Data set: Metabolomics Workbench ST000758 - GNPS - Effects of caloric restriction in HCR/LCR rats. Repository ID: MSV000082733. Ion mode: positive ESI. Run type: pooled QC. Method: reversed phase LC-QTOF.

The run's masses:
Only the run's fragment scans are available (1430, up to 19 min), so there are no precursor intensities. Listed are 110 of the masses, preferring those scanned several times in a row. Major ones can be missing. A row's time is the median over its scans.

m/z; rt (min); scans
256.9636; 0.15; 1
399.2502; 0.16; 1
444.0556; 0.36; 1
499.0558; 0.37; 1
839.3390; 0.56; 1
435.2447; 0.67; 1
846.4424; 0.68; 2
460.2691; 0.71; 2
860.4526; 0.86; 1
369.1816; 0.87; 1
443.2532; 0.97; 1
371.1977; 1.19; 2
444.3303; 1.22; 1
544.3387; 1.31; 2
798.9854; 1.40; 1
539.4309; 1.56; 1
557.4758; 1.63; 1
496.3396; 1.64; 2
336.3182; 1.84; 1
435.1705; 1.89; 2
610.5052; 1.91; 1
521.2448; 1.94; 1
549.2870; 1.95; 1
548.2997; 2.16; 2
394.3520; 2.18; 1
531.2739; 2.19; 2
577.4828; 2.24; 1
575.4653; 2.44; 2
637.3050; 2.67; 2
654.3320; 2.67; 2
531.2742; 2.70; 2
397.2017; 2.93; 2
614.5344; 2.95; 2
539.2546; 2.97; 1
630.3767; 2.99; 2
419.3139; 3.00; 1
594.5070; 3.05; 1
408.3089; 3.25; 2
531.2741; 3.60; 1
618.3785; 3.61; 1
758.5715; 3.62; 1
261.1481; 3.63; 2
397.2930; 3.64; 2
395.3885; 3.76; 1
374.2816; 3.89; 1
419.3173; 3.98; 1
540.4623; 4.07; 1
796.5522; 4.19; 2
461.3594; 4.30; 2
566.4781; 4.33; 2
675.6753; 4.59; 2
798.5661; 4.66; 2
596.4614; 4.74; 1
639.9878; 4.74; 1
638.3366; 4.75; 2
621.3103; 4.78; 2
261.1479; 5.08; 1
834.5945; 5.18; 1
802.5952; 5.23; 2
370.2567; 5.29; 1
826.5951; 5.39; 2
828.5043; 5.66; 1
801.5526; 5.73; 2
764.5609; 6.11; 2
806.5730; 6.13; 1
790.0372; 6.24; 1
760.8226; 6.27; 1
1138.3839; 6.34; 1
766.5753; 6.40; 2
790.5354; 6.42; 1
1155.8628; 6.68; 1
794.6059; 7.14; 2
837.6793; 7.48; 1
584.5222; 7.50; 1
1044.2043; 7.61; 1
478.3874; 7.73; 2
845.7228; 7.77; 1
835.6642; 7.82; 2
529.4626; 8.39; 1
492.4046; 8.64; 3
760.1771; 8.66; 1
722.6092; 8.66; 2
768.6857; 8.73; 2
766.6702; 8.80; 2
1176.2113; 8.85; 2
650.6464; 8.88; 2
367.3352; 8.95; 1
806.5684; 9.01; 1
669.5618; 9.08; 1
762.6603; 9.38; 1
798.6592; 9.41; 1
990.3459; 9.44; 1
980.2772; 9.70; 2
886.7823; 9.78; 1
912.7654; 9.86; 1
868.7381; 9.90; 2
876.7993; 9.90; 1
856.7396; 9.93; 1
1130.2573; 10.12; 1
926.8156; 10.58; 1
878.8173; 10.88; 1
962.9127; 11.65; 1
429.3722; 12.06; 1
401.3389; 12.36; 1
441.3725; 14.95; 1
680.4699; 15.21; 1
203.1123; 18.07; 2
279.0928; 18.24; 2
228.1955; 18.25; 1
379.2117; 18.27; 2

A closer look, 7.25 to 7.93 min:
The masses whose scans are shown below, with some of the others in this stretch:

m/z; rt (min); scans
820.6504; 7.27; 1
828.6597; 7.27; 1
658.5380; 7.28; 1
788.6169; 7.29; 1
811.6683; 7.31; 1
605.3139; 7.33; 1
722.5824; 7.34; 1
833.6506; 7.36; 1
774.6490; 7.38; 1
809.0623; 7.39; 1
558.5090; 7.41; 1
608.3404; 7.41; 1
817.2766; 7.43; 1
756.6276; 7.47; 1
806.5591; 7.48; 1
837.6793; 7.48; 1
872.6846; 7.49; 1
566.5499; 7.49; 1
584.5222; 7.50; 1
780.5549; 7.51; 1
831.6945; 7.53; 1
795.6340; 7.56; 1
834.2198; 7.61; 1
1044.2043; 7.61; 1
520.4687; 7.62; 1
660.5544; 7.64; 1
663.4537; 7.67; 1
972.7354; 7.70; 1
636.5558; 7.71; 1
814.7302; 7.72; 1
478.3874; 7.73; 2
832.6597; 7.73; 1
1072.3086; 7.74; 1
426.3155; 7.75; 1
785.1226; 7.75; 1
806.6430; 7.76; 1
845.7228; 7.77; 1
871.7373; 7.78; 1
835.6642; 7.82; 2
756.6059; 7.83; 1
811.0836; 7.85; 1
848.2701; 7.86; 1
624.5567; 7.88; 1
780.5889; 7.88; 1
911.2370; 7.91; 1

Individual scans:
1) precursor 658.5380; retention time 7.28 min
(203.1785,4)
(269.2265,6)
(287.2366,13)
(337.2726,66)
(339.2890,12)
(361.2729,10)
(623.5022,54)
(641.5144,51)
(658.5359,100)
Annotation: diacylglycerol; DG 18:2_20:4; C41H68O5; [M+NH4]+.
Annotated peaks: 203.1785 C15H23+; 269.2265 C20H29+; 287.2366 C20H31O+; 337.2726 C21H37O3+; 339.2890 C21H39O3+; 361.2729 C23H37O3+; 623.5022 C41H67O4+ (H2O + NH3 lost); 641.5144 C41H69O5+ (NH3 lost); 658.5359 C41H72NO5+ (precursor)

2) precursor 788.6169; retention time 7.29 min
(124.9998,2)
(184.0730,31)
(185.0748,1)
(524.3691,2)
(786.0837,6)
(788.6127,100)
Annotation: phosphatidylcholine; PC 36:1; C44H86NO8P; [M+H]+.
Annotated peaks: 124.9998 C2H6O4P+; 184.0730 C5H15NO4P+; 524.3691 C26H55NO7P+; 788.6127 C44H87NO8P+ (precursor)

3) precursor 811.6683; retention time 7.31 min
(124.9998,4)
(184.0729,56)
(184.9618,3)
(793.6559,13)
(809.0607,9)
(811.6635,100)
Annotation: Level 3: SM 42:3;O2 | C47H91N2O6P | [M+H]+.
Annotated peaks: 124.9998 C2H6O4P+; 184.0729 C5H15NO4P+; 793.6559 C47H90N2O5P+ (H2O lost); 811.6635 C47H92N2O6P+ (precursor)

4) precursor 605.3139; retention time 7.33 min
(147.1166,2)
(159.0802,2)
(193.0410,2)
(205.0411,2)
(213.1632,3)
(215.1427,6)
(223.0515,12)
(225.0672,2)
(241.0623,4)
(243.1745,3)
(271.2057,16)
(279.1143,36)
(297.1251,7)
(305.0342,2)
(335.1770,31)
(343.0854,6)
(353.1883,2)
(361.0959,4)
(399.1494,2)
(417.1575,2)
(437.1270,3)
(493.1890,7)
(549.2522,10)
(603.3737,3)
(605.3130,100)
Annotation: C33H50O6P2, [M+H]+: Bis (2,4-di-tert-butylphenyl) pentaerythritol diphosphite or an isomer (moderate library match). CC(C)(C)c1ccc(OP2OCC3(CO2)COP(Oc2ccc(C(C)(C)C)cc2C(C)(C)C)OC3)c(C(C)(C)C)c1.
Annotated peaks: 159.0802 C11H11O+; 213.1632 C16H21+; 215.1427 C15H19O+; 223.0515 C11H12O3P+; 243.1745 C17H23O+; 271.2057 C19H27O+; 279.1143 C15H20O3P+; 605.3130 C33H51O6P2+ (precursor)

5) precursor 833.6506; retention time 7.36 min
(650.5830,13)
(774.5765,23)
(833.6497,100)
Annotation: Comes out with scan 3, and the two masses fit one molecule, C47H91N2O6P, as [M+H]+ there and [M+Na]+ here. [M+Na]+ of SM 42:3;O2, C47H91N2O6P. (p = 0.97).
Annotated peaks: 774.5765 C44H82NNaO6P+ (C3H9N lost); 833.6497 C47H91N2NaO6P+ (precursor)

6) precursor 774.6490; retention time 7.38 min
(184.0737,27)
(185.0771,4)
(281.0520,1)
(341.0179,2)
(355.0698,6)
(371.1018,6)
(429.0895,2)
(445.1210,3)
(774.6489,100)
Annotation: Best ion formula, uncertain: C43H89N3O6P+. (p = 0.52).
Annotated peaks: 184.0737 C5H15NO4P+; 774.6489 C43H89N3O6P+ (precursor)

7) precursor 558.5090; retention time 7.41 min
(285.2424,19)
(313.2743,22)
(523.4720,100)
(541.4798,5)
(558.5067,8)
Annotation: Level 3: DG 14:0_16:0 | C33H64O5 | [M+NH4]+.
Annotated peaks: 285.2424 C17H33O3+; 313.2743 C19H37O3+; 523.4720 C33H63O4+ (H2O + NH3 lost); 541.4798 C33H65O5+ (NH3 lost); 558.5067 C33H68NO5+ (precursor)

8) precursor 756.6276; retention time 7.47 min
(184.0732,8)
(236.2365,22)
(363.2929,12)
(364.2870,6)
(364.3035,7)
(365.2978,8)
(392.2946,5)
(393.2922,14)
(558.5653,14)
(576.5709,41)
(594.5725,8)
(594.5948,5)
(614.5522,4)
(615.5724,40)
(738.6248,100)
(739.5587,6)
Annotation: Likely formula C44H85NO8 ([M+H]+, ion C44H86NO8+). (p = 0.96). Likely class: Sphingolipids.
Annotated peaks: 236.2365 C16H30N+; 363.2929 C26H37N+•; 364.2870 C22H38NO3+; 392.2946 C27H38NO+; 576.5709 C38H74NO2+; 615.5724 C41H75O3+; 738.6248 C44H84NO7+ (H2O lost)

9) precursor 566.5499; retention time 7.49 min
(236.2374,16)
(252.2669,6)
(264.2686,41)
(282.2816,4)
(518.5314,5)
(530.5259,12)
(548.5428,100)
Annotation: [M+H]+ of Cer 36:1;O2, C36H71NO3 (rule-based lipid annotation).
Annotated peaks: 236.2374 C16H30N+; 264.2686 C18H34N+; 518.5314 C35H68NO+ (CH4O2 lost); 548.5428 C36H70NO2+ (H2O lost)

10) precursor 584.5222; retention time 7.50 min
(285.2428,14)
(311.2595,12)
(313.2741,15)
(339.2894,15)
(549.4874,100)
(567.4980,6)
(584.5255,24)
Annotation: Likely formula C35H66O5 ([M+NH4]+, ion C35H70NO5+). (p = 1.00). Likely class: Glycerolipids.
Annotated peaks: 285.2428 C17H33O3+; 311.2595 C19H35O3+; 313.2741 C19H37O3+; 339.2894 C21H39O3+; 549.4874 C35H65O4+ (H2O + NH3 lost); 567.4980 C35H67O5+ (NH3 lost); 584.5255 C35H70NO5+ (precursor)

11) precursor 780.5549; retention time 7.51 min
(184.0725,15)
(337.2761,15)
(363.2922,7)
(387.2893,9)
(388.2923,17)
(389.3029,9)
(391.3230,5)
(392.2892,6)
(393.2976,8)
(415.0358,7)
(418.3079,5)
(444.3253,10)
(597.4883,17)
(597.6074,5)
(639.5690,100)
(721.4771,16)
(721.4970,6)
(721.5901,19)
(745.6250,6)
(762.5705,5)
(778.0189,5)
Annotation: A weak lead: PC 36:5, C44H78NO8P, [M+H]+. (p = 0.67).
Annotated peaks: 184.0725 C5H15NO4P+; 387.2893 C25H39O3+; 389.3029 C25H41O3+; 391.3230 C25H43O3+; 418.3079 C22H45NO4P+; 444.3253 C24H47NO4P+; 639.5690 C43H75O3+; 721.4771 C41H70O8P+ (C3H9N lost)

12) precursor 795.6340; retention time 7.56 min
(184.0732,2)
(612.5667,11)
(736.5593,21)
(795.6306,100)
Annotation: Likely formula C44H89N2O6P ([M+Na]+, ion C44H89N2NaO6P+). (p = 0.95). Likely class: Sphingolipids.
Annotated peaks: 736.5593 C41H80NNaO6P+ (C3H9N lost); 795.6306 C44H89N2NaO6P+ (precursor)

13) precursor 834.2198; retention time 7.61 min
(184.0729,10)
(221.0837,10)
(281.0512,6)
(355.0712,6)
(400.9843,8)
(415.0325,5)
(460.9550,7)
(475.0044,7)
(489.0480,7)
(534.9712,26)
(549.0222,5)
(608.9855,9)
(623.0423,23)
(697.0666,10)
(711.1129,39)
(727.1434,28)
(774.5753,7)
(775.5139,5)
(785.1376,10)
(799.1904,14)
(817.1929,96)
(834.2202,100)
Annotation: Likely siloxane background ion. A better scan would help confirm this. (p = 0.93)

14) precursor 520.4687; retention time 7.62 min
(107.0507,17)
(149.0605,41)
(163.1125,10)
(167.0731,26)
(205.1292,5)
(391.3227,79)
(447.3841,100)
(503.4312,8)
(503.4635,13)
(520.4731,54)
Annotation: [M+NH4]+ of C33H58O3; a weak lead is hexadecyl 3-(3,5-ditert-butyl-4-hydroxyphenyl)propanoate, CCCCCCCCCCCCCCCCOC(=O)CCc1cc(C(C)(C)C)c(O)c(C(C)(C)C)c1 or something close to it. (p = 0.60). Likely class: Fatty Acyls.
Annotated peaks: 149.0605 C9H9O2+; 163.1125 C11H15O+; 391.3227 C25H43O3+; 447.3841 C29H51O3+ (C4H11N lost); 520.4731 C33H62NO3+ (precursor)

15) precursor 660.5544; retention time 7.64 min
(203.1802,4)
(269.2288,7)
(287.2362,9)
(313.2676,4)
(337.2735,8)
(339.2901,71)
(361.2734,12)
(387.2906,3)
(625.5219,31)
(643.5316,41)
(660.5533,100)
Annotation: DG 18:1_20:4, C41H70O5, [M+NH4]+; diacylglycerol by its class-specific fragments.
Annotated peaks: 203.1802 C15H23+; 287.2362 C20H31O+; 337.2735 C21H37O3+; 339.2901 C21H39O3+; 361.2734 C23H37O3+; 387.2906 C25H39O3+; 625.5219 C41H69O4+ (H2O + NH3 lost); 643.5316 C41H71O5+ (NH3 lost); 660.5533 C41H74NO5+ (precursor)

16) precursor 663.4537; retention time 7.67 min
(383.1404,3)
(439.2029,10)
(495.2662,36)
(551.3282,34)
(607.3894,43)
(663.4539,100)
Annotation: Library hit: Tris(2,4-di-tert-butylphenyl)phosphate; C42H63O4P; [M+H]+; CC(C)(C)c1ccc(OP(=O)(Oc2ccc(C(C)(C)C)cc2C(C)(C)C)Oc2ccc(C(C)(C)C)cc2C(C)(C)C)c(C(C)(C)C)c1. Class: Organic phosphoric acids and derivatives.
Annotated peaks: 383.1404 C22H24O4P+; 439.2029 C26H32O4P+; 495.2662 C30H40O4P+; 551.3282 C34H48O4P+; 607.3894 C38H56O4P+ (C4H8 lost); 663.4539 C42H64O4P+ (precursor)

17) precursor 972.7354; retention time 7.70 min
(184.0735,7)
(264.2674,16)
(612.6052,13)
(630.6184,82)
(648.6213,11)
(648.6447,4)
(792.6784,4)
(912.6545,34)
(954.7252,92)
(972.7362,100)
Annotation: C54H101NO13, [M+H]+: Hex2Cer 18:1;O2/24:1 or an isomer (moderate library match). Compound class: dihexosylceramide.
Annotated peaks: 264.2674 C18H34N+; 630.6184 C42H80NO2+; 954.7252 C54H100NO12+ (H2O lost); 972.7362 C54H102NO13+ (precursor)

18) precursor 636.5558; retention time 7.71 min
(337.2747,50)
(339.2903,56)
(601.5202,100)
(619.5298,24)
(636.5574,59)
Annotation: Level 3: DG 18:1_18:2 | C39H70O5 | [M+NH4]+.
Annotated peaks: 337.2747 C21H37O3+; 339.2903 C21H39O3+; 601.5202 C39H69O4+ (H2O + NH3 lost); 619.5298 C39H71O5+ (NH3 lost); 636.5574 C39H74NO5+ (precursor)

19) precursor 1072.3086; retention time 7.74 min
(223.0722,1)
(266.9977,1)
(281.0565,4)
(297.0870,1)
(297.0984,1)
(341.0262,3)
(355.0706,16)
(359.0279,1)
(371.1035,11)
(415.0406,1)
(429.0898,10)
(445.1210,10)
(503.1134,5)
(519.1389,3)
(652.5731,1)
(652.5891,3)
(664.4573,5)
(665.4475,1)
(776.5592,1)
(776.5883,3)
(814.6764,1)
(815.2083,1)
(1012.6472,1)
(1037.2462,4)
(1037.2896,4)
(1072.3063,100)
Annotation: Likely siloxane background ion. (p = 0.95)

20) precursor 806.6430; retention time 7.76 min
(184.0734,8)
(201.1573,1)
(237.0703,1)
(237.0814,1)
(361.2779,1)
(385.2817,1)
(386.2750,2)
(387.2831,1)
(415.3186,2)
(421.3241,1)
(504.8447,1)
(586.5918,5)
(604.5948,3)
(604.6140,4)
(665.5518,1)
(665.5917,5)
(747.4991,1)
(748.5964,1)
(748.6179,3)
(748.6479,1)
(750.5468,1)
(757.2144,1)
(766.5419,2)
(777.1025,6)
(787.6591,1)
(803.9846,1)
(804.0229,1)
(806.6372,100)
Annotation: Best ion formula, uncertain: C48H89NO6P+. This ion alone may not settle the call. (p = 0.54).
Annotated peaks: 184.0734 C5H15NO4P+; 361.2779 C26H35N+•; 415.3186 C27H43O3+; 586.5918 C40H76NO+; 665.5917 C45H77O3+; 748.5964 C45H83NO5P+ (C3H6O lost); 748.6179 C46H85O5P+•; 806.6372 C48H89NO6P+ (precursor)

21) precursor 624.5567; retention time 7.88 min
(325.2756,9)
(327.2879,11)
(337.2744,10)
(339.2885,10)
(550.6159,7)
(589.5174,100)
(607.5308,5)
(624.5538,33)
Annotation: Likely formula C38H70O5 ([M+NH4]+, ion C38H74NO5+). (p = 0.97). Likely class: Glycerolipids.
Annotated peaks: 325.2756 C20H37O3+; 327.2879 C20H39O3+; 337.2744 C21H37O3+; 339.2885 C21H39O3+; 589.5174 C38H69O4+ (H2O + NH3 lost); 607.5308 C38H71O5+ (NH3 lost); 624.5538 C38H74NO5+ (precursor)

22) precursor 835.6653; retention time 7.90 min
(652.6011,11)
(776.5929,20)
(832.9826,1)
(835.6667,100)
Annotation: [M+Na]+ of SM 42:2;O2, C47H93N2O6P. (p = 0.95).
Annotated peaks: 776.5929 C44H84NNaO6P+ (C3H9N lost); 835.6667 C47H93N2NaO6P+ (precursor)

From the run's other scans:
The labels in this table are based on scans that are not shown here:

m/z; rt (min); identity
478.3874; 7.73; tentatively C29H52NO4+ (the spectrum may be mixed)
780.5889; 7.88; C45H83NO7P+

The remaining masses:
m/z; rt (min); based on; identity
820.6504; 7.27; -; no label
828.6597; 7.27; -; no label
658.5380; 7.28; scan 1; DG 18:2_20:4, C41H68O5 [M+NH4]+
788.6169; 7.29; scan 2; PC 36:1, C44H86NO8P [M+H]+
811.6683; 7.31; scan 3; SM 42:3;O2, C47H91N2O6P [M+H]+
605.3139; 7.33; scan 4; tentatively Bis (2,4-di-tert-butylphenyl) pentaerythritol diphosphite or an isomer, C33H50O6P2 [M+H]+, usually a lab contaminant
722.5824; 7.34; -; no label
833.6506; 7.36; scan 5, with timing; probably [M+Na]+ of the molecule that gives 811.6683 (SM 42:3;O2)
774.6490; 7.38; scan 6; tentatively C43H89N3O6P+
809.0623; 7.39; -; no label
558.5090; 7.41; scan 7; DG 14:0_16:0, C33H64O5 [M+NH4]+
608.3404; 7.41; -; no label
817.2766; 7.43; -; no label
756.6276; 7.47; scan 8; probably C44H85NO8 [M+H]+
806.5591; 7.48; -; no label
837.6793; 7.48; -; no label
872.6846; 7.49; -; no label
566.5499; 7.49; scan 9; Cer 36:1;O2, C36H71NO3 [M+H]+
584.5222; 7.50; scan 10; probably C35H66O5 [M+NH4]+
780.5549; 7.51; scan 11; tentatively PC 36:5, C44H78NO8P [M+H]+
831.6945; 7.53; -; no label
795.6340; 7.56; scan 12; probably C44H89N2O6P [M+Na]+
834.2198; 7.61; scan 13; probably a siloxane background ion
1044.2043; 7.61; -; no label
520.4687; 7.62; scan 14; tentatively hexadecyl 3-(3,5-ditert-butyl-4-hydroxyphenyl)propanoate or an isomer, C33H58O3 [M+NH4]+, usually a lab contaminant
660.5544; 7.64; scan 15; DG 18:1_20:4, C41H70O5 [M+NH4]+
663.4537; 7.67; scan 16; putatively Tris(2,4-di-tert-butylphenyl)phosphate, C42H63O4P [M+H]+, usually a lab contaminant
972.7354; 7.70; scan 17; tentatively Hex2Cer 18:1;O2/24:1 or an isomer, C54H101NO13 [M+H]+
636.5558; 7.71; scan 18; DG 18:1_18:2, C39H70O5 [M+NH4]+
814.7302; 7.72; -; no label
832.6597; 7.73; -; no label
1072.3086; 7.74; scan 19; probably a siloxane background ion
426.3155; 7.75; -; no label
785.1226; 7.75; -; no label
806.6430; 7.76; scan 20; tentatively C48H89NO6P+
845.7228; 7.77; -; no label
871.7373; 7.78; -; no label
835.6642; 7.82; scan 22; SM 42:2;O2, C47H93N2O6P [M+Na]+
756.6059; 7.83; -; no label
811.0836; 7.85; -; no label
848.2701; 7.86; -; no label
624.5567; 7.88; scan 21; probably C38H70O5 [M+NH4]+
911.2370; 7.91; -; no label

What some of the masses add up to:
- At 7.31 min, 2 masses probably come from one molecule, SM 42:3;O2 (C47H91N2O6P): 811.6683 [M+H]+ and 833.6506 [M+Na]+.